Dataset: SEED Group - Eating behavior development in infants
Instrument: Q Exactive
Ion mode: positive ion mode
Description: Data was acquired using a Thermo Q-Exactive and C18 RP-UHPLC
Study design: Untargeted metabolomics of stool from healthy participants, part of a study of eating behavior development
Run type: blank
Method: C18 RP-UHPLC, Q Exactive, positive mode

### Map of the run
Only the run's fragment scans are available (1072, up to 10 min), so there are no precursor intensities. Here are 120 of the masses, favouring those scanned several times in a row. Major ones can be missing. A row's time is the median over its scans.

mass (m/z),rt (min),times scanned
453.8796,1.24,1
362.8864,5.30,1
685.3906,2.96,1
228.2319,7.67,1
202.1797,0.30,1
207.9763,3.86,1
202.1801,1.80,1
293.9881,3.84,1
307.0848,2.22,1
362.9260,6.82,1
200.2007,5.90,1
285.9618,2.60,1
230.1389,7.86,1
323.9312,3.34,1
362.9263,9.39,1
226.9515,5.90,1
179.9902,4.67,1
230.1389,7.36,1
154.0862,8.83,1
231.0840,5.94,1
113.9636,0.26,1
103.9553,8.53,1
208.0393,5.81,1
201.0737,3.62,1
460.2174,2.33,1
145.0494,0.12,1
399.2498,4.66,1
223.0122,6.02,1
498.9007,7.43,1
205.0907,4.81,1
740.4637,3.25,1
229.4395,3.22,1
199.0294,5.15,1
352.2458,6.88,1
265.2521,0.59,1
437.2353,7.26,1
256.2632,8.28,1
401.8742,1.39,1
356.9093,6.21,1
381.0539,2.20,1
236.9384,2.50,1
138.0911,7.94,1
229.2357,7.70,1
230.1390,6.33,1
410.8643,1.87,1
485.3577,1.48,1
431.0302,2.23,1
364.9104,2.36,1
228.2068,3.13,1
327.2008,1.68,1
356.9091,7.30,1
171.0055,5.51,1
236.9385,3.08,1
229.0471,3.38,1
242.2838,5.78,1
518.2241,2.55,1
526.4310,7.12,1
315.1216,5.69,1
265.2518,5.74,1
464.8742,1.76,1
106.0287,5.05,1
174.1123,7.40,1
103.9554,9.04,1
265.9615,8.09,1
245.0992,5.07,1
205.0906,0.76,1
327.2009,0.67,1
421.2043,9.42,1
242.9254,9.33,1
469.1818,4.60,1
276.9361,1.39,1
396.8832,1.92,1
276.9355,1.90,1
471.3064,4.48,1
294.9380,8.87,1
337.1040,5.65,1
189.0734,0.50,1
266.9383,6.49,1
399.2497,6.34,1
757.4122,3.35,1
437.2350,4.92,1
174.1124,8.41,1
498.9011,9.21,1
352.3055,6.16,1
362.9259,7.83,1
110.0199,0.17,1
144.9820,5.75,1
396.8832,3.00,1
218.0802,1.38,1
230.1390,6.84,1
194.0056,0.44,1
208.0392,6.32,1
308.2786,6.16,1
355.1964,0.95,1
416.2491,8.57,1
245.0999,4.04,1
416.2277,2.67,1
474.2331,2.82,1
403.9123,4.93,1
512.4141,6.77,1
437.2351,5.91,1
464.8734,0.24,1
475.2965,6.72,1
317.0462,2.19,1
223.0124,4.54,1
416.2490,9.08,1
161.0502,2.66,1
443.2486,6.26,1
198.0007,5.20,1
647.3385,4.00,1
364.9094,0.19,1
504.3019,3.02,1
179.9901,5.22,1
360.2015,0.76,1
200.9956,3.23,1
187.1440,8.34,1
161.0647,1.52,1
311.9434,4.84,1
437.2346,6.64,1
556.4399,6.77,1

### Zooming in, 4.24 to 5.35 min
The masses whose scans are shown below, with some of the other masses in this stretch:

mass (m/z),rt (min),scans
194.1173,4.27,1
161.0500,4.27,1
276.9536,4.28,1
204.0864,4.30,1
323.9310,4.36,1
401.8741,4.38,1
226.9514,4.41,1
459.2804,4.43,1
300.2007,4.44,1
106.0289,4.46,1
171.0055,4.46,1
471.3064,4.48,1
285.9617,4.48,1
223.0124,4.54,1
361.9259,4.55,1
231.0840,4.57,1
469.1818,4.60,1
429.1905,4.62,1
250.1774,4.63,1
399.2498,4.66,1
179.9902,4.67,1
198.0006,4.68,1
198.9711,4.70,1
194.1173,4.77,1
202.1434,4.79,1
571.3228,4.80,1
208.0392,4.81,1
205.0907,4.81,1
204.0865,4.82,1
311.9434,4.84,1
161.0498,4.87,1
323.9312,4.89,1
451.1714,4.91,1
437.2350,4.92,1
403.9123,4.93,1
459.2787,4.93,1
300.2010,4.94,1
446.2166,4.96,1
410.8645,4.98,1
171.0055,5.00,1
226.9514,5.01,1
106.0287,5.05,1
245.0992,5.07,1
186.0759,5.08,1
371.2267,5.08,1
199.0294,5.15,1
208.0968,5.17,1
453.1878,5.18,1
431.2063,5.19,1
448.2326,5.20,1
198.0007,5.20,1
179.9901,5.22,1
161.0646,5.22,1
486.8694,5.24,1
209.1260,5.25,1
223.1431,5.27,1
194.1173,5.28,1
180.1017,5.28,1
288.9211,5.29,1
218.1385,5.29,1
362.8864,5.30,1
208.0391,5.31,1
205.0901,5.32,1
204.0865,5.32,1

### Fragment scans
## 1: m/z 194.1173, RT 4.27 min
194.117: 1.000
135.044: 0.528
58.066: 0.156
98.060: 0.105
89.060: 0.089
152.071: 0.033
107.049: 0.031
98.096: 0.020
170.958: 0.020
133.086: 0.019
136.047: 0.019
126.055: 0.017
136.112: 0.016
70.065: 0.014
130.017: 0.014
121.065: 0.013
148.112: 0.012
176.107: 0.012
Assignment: Composition C11H16NO2+; not identified further.
Annotated peaks:
58.066 C3H8N+
98.060 C5H8NO+ (C6H8O lost)
107.049 C7H7O+ (C4H9NO lost)
135.044 C8H7O2+ (C3H9N lost)
152.071 C8H10NO2+ (C3H6 lost)
194.117 precursor
Chance of each structure for C11H16NO2 [M]+:
C[N+](C)(C)CC(=O)c1ccc(O)cc1 (in silico): 0.06
(4-carboxyphenyl)methyl-trimethylazanium, C[N+](C)(C)Cc1ccc(C(=O)O)cc1: 0.04
none of these: 0.90

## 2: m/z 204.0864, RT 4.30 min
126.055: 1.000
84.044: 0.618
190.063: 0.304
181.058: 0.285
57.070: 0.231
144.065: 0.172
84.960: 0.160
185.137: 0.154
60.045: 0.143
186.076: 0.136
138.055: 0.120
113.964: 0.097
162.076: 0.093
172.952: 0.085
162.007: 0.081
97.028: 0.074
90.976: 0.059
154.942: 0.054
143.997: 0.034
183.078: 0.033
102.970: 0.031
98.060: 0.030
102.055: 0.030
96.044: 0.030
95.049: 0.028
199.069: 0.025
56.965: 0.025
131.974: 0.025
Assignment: Composition C8H14NO5+; not identified further.
Annotated peaks:
57.070 C4H9+
60.045 C2H6NO+
84.044 C4H6NO+
97.028 C5H5O2+
126.055 C6H8NO2+ (C2H6O3 lost)
138.055 C7H8NO2+
144.065 C6H10NO3+ (C2H4O2 lost)
162.076 C6H12NO4+ (C2H2O lost)
186.076 C8H12NO4+ (H2O lost)
Chance of each structure for C8H15NO6 [M+H-H2O]+:
N-acetylglucosamine, CC(=O)NC1C(O)OC(CO)C(O)C1O: 0.15
none of these: 0.85

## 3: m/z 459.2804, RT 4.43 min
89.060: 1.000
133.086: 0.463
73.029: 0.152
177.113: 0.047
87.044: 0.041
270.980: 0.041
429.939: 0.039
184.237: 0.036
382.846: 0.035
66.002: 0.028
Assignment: C20H42O11, seen as [M+H]+; assigned to decaethylene glycol, OCCOCCOCCOCCOCCOCCOCCOCCOCCOCCO. Likely class: Organooxygen compounds.
Annotated peaks:
73.029 C3H5O2+
87.044 C4H7O2+
89.060 C4H9O2+ (*CCOCCO)
133.086 C6H13O3+ (*CCOCCOCCO)
177.113 C8H17O4+ (*CCOCCOCCOCCO)
Chance of each structure for C20H42O11 [M+H]+:
decaethylene glycol, OCCOCCOCCOCCOCCOCCOCCOCCOCCOCCO: 0.91
none of these: 0.09

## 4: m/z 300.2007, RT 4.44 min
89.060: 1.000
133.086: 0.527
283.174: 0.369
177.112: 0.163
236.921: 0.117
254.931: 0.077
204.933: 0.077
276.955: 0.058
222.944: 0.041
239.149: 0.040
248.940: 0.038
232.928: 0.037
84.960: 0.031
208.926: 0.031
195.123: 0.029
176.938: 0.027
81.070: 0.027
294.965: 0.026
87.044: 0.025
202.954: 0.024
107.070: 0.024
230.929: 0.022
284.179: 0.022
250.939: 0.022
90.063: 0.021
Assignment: C12H26O7, seen as [M+NH4]+; assigned to Hexaethylene glycol, OCCOCCOCCOCCOCCOCCO. Likely class: Organooxygen compounds.
Annotated peaks:
89.060 C4H9O2+ (*CCOCCO)
133.086 C6H13O3+ (*CCOCCOCCO)
283.174 C12H27O7+ (NH3 lost)
Chance of each structure for C12H26O7 [M+NH4]+:
Hexaethylene glycol, OCCOCCOCCOCCOCCOCCO: 0.91
none of these: 0.09

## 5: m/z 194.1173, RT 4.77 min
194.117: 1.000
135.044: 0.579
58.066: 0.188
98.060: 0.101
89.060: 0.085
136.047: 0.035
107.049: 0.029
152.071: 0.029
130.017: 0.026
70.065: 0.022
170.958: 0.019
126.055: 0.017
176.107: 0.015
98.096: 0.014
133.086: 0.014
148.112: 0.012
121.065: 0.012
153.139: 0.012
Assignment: Composition C11H16NO2+; not identified further.
Annotated peaks:
58.066 C3H8N+
98.060 C5H8NO+ (C6H8O lost)
107.049 C7H7O+ (C4H9NO lost)
135.044 C8H7O2+ (C3H9N lost)
152.071 C8H10NO2+ (C3H6 lost)
194.117 precursor
Chance of each structure for C11H16NO2 [M]+:
C[N+](C)(C)CC(=O)c1ccc(O)cc1 (in silico): 0.06
(4-carboxyphenyl)methyl-trimethylazanium, C[N+](C)(C)Cc1ccc(C(=O)O)cc1: 0.04
none of these: 0.90

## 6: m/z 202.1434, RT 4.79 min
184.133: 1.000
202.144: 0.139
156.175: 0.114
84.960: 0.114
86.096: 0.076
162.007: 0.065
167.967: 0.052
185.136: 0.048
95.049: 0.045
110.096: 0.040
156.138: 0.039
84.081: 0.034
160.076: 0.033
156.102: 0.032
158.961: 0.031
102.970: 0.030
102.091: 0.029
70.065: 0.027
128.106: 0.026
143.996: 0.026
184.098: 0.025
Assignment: Composition C10H20NO3+; not identified further.
Annotated peaks:
86.096 C5H12N+
95.049 C6H7O+
110.096 C7H12N+ (C3H8O3 lost)
184.133 C10H18NO2+ (H2O lost)
202.144 precursor

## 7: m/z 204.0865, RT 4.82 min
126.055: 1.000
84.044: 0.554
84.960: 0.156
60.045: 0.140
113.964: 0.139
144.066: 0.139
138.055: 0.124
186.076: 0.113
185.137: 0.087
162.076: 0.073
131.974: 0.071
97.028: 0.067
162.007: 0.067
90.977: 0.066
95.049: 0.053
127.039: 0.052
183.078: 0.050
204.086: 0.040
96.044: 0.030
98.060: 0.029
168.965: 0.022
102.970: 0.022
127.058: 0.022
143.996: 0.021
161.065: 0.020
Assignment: Composition C8H14NO5+; not identified further.
Annotated peaks:
60.045 C2H6NO+
84.044 C4H6NO+
95.049 C6H7O+
97.028 C5H5O2+
126.055 C6H8NO2+ (C2H6O3 lost)
127.039 C6H7O3+ (C2H7NO2 lost)
138.055 C7H8NO2+
144.066 C6H10NO3+ (C2H4O2 lost)
162.076 C6H12NO4+ (C2H2O lost)
186.076 C8H12NO4+ (H2O lost)
204.086 precursor

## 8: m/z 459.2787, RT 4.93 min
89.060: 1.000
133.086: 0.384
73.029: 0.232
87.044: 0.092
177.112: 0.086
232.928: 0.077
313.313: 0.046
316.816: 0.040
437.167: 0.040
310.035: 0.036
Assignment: C20H42O11, seen as [M+H]+; assigned to decaethylene glycol, OCCOCCOCCOCCOCCOCCOCCOCCOCCOCCO. Likely class: Organooxygen compounds.
Annotated peaks:
73.029 C3H5O2+
87.044 C4H7O2+
89.060 C4H9O2+ (*CCOCCO)
133.086 C6H13O3+ (*CCOCCOCCO)
177.112 C8H17O4+ (*CCOCCOCCOCCO)
Chance of each structure for C20H42O11 [M+H]+:
decaethylene glycol, OCCOCCOCCOCCOCCOCCOCCOCCOCCOCCO: 0.91
none of these: 0.09

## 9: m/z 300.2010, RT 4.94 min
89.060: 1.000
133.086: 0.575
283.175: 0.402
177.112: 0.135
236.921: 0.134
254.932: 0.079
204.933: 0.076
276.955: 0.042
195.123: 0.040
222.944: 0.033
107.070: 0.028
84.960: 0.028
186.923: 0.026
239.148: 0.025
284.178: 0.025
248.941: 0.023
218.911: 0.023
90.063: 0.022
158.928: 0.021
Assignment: C12H26O7, seen as [M+NH4]+; assigned to Hexaethylene glycol, OCCOCCOCCOCCOCCOCCO. Likely class: Organooxygen compounds.
Annotated peaks:
89.060 C4H9O2+ (*CCOCCO)
133.086 C6H13O3+ (*CCOCCOCCO)
283.175 C12H27O7+ (NH3 lost)
Chance of each structure for C12H26O7 [M+NH4]+:
Hexaethylene glycol, OCCOCCOCCOCCOCCOCCO: 0.92
none of these: 0.08

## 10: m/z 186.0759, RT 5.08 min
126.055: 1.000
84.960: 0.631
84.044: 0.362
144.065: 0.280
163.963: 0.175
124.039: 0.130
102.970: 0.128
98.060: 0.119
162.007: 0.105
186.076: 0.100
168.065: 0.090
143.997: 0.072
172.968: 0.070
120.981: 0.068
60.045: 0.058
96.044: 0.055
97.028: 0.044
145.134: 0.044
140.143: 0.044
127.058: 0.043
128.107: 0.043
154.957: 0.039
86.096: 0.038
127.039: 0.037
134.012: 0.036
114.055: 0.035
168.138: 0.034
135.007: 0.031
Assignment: Composition C8H12NO4+; not identified further.
Annotated peaks:
60.045 C2H6NO+
84.044 C4H6NO+
96.044 C5H6NO+ (C3H6O3 lost)
97.028 C5H5O2+ (C3H7NO2 lost)
98.060 C5H8NO+ (C3H4O3 lost)
124.039 C6H6NO2+ (C2H6O2 lost)
126.055 C6H8NO2+ (C2H4O2 lost)
144.065 C6H10NO3+ (C2H2O lost)
168.065 C8H10NO3+ (H2O lost)
186.076 precursor
Chance of each structure for C8H13NO5 [M+H-H2O]+:
CC(=O)NC1C2OCC(O2)C(O)C1O: 0.16
none of these: 0.84

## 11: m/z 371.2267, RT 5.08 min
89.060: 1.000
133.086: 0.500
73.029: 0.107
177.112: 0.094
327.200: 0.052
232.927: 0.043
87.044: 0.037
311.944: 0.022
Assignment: C16H34O9, seen as [M+H]+; assigned to Octaethylene glycol, OCCOCCOCCOCCOCCOCCOCCOCCO. Likely class: Organooxygen compounds.
Annotated peaks:
73.029 C3H5O2+
89.060 C4H9O2+ (*CCOCCO)
133.086 C6H13O3+ (*CCOCCOCCO)
177.112 C8H17O4+ (*CCOCCOCCOCCO)
327.200 C14H31O8+ (C2H4O lost)
Chance of each structure for C16H34O9 [M+H]+:
Octaethylene glycol, OCCOCCOCCOCCOCCOCCOCCOCCO: 0.91
none of these: 0.09

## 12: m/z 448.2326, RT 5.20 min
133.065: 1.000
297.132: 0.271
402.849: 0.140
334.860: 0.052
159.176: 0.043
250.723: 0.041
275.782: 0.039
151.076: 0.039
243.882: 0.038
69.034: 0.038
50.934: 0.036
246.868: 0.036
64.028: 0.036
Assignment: C24H34NO7+; most likely C24H30O7 as [M+NH4]+. No structure assigned. A better scan would help confirm this.
Annotated peaks:
133.065 C9H9O+
297.132 C15H21O6+

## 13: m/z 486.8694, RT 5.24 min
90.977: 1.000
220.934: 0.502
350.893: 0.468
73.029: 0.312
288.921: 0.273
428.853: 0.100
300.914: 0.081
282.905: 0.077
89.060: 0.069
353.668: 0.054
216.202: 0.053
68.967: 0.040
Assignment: Likely inorganic or metal-containing ion.

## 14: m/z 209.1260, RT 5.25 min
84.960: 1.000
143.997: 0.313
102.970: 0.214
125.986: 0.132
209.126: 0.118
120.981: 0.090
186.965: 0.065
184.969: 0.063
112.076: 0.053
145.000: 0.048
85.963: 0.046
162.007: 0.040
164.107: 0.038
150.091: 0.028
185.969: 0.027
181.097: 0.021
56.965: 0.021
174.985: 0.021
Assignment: Composition C9H18N2NaO2+; not identified further. Another ion of the same compound would help confirm this. Some main peaks are unassigned, so the spectrum may be mixed.

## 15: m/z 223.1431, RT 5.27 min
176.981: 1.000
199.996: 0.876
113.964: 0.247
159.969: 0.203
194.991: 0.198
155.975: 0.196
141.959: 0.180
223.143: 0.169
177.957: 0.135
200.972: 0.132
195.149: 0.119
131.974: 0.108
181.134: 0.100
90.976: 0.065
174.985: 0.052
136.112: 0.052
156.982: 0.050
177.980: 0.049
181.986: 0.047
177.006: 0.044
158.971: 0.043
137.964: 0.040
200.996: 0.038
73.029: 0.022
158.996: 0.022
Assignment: Mass differences fit CO to 195.149. Small ions: 136.112 C9H14N+.

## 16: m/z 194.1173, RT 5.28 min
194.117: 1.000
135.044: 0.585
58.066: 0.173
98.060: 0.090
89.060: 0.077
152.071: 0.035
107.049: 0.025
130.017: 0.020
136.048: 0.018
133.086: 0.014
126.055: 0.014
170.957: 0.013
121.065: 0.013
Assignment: Composition C11H16NO2+; not identified further.
Annotated peaks:
58.066 C3H8N+
98.060 C5H8NO+ (C6H8O lost)
107.049 C7H7O+ (C4H9NO lost)
135.044 C8H7O2+ (C3H9N lost)
152.071 C8H10NO2+ (C3H6 lost)
194.117 precursor
Chance of each structure for C11H16NO2 [M]+:
C[N+](C)(C)CC(=O)c1ccc(O)cc1 (in silico): 0.06
(4-carboxyphenyl)methyl-trimethylazanium, C[N+](C)(C)Cc1ccc(C(=O)O)cc1: 0.04
none of these: 0.90

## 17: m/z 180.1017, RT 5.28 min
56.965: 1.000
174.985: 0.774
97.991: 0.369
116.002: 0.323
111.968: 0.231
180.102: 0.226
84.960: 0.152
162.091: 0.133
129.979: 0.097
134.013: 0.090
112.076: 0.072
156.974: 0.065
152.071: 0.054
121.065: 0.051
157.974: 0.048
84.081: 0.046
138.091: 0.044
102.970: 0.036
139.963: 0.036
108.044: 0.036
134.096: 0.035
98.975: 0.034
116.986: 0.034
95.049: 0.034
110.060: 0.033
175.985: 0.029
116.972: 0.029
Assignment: C10H14NO2+; most likely C10H13NO2 as [M+H]+. No structure assigned. Some main peaks are unassigned, so the spectrum may be mixed.

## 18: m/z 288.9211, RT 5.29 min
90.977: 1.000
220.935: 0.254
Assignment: Likely inorganic or metal-containing ion.

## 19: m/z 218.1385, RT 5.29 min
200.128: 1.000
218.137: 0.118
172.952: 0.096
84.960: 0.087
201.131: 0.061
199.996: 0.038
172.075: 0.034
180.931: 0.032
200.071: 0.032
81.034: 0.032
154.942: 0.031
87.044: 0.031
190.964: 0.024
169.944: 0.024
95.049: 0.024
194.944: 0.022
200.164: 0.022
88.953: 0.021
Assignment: Composition C10H20NO4+; not identified further.
Annotated peaks:
200.128 C10H18NO3+ (H2O lost)
218.137 precursor

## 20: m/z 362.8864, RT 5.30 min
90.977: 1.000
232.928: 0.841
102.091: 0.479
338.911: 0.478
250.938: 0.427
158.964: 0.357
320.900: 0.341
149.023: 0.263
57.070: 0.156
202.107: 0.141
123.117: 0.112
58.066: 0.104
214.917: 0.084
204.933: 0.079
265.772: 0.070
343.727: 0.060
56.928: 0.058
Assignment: Likely inorganic or metal-containing ion.

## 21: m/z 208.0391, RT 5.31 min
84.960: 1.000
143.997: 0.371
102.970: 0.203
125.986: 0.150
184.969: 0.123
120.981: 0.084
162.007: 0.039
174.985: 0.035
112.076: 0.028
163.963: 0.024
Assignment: Probably not a sample metabolite as such: calcium adduct ion, CaC7H10N3O2+.

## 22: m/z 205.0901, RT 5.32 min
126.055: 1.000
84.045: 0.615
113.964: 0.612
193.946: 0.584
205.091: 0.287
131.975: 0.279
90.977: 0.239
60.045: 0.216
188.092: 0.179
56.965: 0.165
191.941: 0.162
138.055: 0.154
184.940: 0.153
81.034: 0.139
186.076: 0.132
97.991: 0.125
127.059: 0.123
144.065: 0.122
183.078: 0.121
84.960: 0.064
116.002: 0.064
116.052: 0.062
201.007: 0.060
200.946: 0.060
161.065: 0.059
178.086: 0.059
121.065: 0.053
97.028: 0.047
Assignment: Composition C8H14NO5+; not identified further. The selected precursor is its M+1 isotope peak.

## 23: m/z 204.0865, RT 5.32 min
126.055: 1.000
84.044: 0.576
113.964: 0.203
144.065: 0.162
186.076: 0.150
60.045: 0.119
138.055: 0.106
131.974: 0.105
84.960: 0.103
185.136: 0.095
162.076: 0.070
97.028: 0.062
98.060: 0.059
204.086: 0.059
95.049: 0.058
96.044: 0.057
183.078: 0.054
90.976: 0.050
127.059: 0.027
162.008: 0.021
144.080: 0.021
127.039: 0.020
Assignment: Composition C8H14NO5+; not identified further.
Annotated peaks:
60.045 C2H6NO+
84.044 C4H6NO+
95.049 C6H7O+
96.044 C5H6NO+
97.028 C5H5O2+
98.060 C5H8NO+
126.055 C6H8NO2+ (C2H6O3 lost)
138.055 C7H8NO2+
144.065 C6H10NO3+ (C2H4O2 lost)
162.076 C6H12NO4+ (C2H2O lost)
186.076 C8H12NO4+ (H2O lost)
204.086 precursor

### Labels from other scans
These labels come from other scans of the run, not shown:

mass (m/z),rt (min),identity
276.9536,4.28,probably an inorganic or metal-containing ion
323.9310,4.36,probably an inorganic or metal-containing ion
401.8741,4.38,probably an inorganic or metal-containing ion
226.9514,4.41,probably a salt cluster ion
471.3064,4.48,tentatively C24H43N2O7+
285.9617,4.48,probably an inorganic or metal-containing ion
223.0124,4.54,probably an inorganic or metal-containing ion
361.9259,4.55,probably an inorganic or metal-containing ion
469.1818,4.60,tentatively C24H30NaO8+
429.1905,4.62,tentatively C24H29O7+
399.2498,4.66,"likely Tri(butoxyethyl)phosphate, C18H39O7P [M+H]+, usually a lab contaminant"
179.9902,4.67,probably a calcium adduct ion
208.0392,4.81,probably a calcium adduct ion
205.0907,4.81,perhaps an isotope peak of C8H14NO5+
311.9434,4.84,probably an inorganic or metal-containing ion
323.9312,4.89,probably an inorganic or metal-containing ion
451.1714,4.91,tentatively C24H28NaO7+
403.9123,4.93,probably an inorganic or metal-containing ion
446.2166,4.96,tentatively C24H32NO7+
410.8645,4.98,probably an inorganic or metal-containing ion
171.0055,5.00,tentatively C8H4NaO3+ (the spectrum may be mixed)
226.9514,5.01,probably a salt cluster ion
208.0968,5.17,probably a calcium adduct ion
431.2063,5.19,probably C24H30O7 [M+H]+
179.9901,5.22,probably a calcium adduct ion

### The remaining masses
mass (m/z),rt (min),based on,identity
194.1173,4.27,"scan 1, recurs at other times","C11H16NO2+ (perhaps background, or a peak's tail)"
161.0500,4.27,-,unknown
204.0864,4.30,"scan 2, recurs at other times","C8H14NO5+ (perhaps background, or a peak's tail)"
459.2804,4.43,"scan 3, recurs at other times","decaethylene glycol, C20H42O11 [M+H]+, usually a lab contaminant (perhaps background, or a peak's tail)"
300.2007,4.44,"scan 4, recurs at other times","Hexaethylene glycol, C12H26O7 [M+NH4]+, usually a lab contaminant (perhaps background, or a peak's tail)"
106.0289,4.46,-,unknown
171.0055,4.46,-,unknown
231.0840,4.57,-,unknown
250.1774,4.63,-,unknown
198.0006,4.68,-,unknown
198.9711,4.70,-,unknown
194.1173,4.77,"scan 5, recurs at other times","C11H16NO2+ (perhaps background, or a peak's tail)"
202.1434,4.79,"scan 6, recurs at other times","C10H20NO3+ (perhaps background, or a peak's tail)"
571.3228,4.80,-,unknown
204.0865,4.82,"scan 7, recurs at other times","C8H14NO5+ (perhaps background, or a peak's tail)"
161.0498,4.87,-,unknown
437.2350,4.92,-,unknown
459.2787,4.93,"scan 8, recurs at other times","decaethylene glycol, C20H42O11 [M+H]+, usually a lab contaminant (perhaps background, or a peak's tail)"
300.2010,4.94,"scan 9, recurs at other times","Hexaethylene glycol, C12H26O7 [M+NH4]+, usually a lab contaminant (perhaps background, or a peak's tail)"
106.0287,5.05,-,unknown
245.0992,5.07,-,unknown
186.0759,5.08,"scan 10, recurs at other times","C8H12NO4+ (perhaps background, or a peak's tail)"
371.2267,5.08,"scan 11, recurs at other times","Octaethylene glycol, C16H34O9 [M+H]+, usually a lab contaminant (perhaps background, or a peak's tail)"
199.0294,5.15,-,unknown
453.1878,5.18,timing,probably [M+Na]+ of the molecule that gives 448.2326 (C24H30O7)
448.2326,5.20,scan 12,probably C24H30O7 [M+NH4]+
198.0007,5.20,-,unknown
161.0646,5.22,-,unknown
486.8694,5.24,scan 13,probably an inorganic or metal-containing ion
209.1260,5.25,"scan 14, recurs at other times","probably C9H18N2NaO2+ (the spectrum may be mixed) (perhaps background, or a peak's tail)"
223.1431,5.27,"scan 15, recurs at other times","unknown (perhaps background, or a peak's tail)"
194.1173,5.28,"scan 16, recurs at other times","C11H16NO2+ (perhaps background, or a peak's tail)"
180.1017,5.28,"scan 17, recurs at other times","probably C10H13NO2 [M+H]+ (the spectrum may be mixed) (perhaps background, or a peak's tail)"
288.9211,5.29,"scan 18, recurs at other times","probably an inorganic or metal-containing ion (perhaps background, or a peak's tail)"
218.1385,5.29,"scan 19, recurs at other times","C10H20NO4+ (perhaps background, or a peak's tail)"
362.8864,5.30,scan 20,probably an inorganic or metal-containing ion
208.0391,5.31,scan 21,probably a calcium adduct ion
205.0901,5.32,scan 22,perhaps an isotope peak of C8H14NO5+
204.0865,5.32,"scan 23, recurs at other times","C8H14NO5+ (perhaps background, or a peak's tail)"

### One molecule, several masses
- At 5.20 min, 2 masses probably come from one molecule, C24H30O7: 448.2326 [M+NH4]+ and 453.1878 [M+Na]+.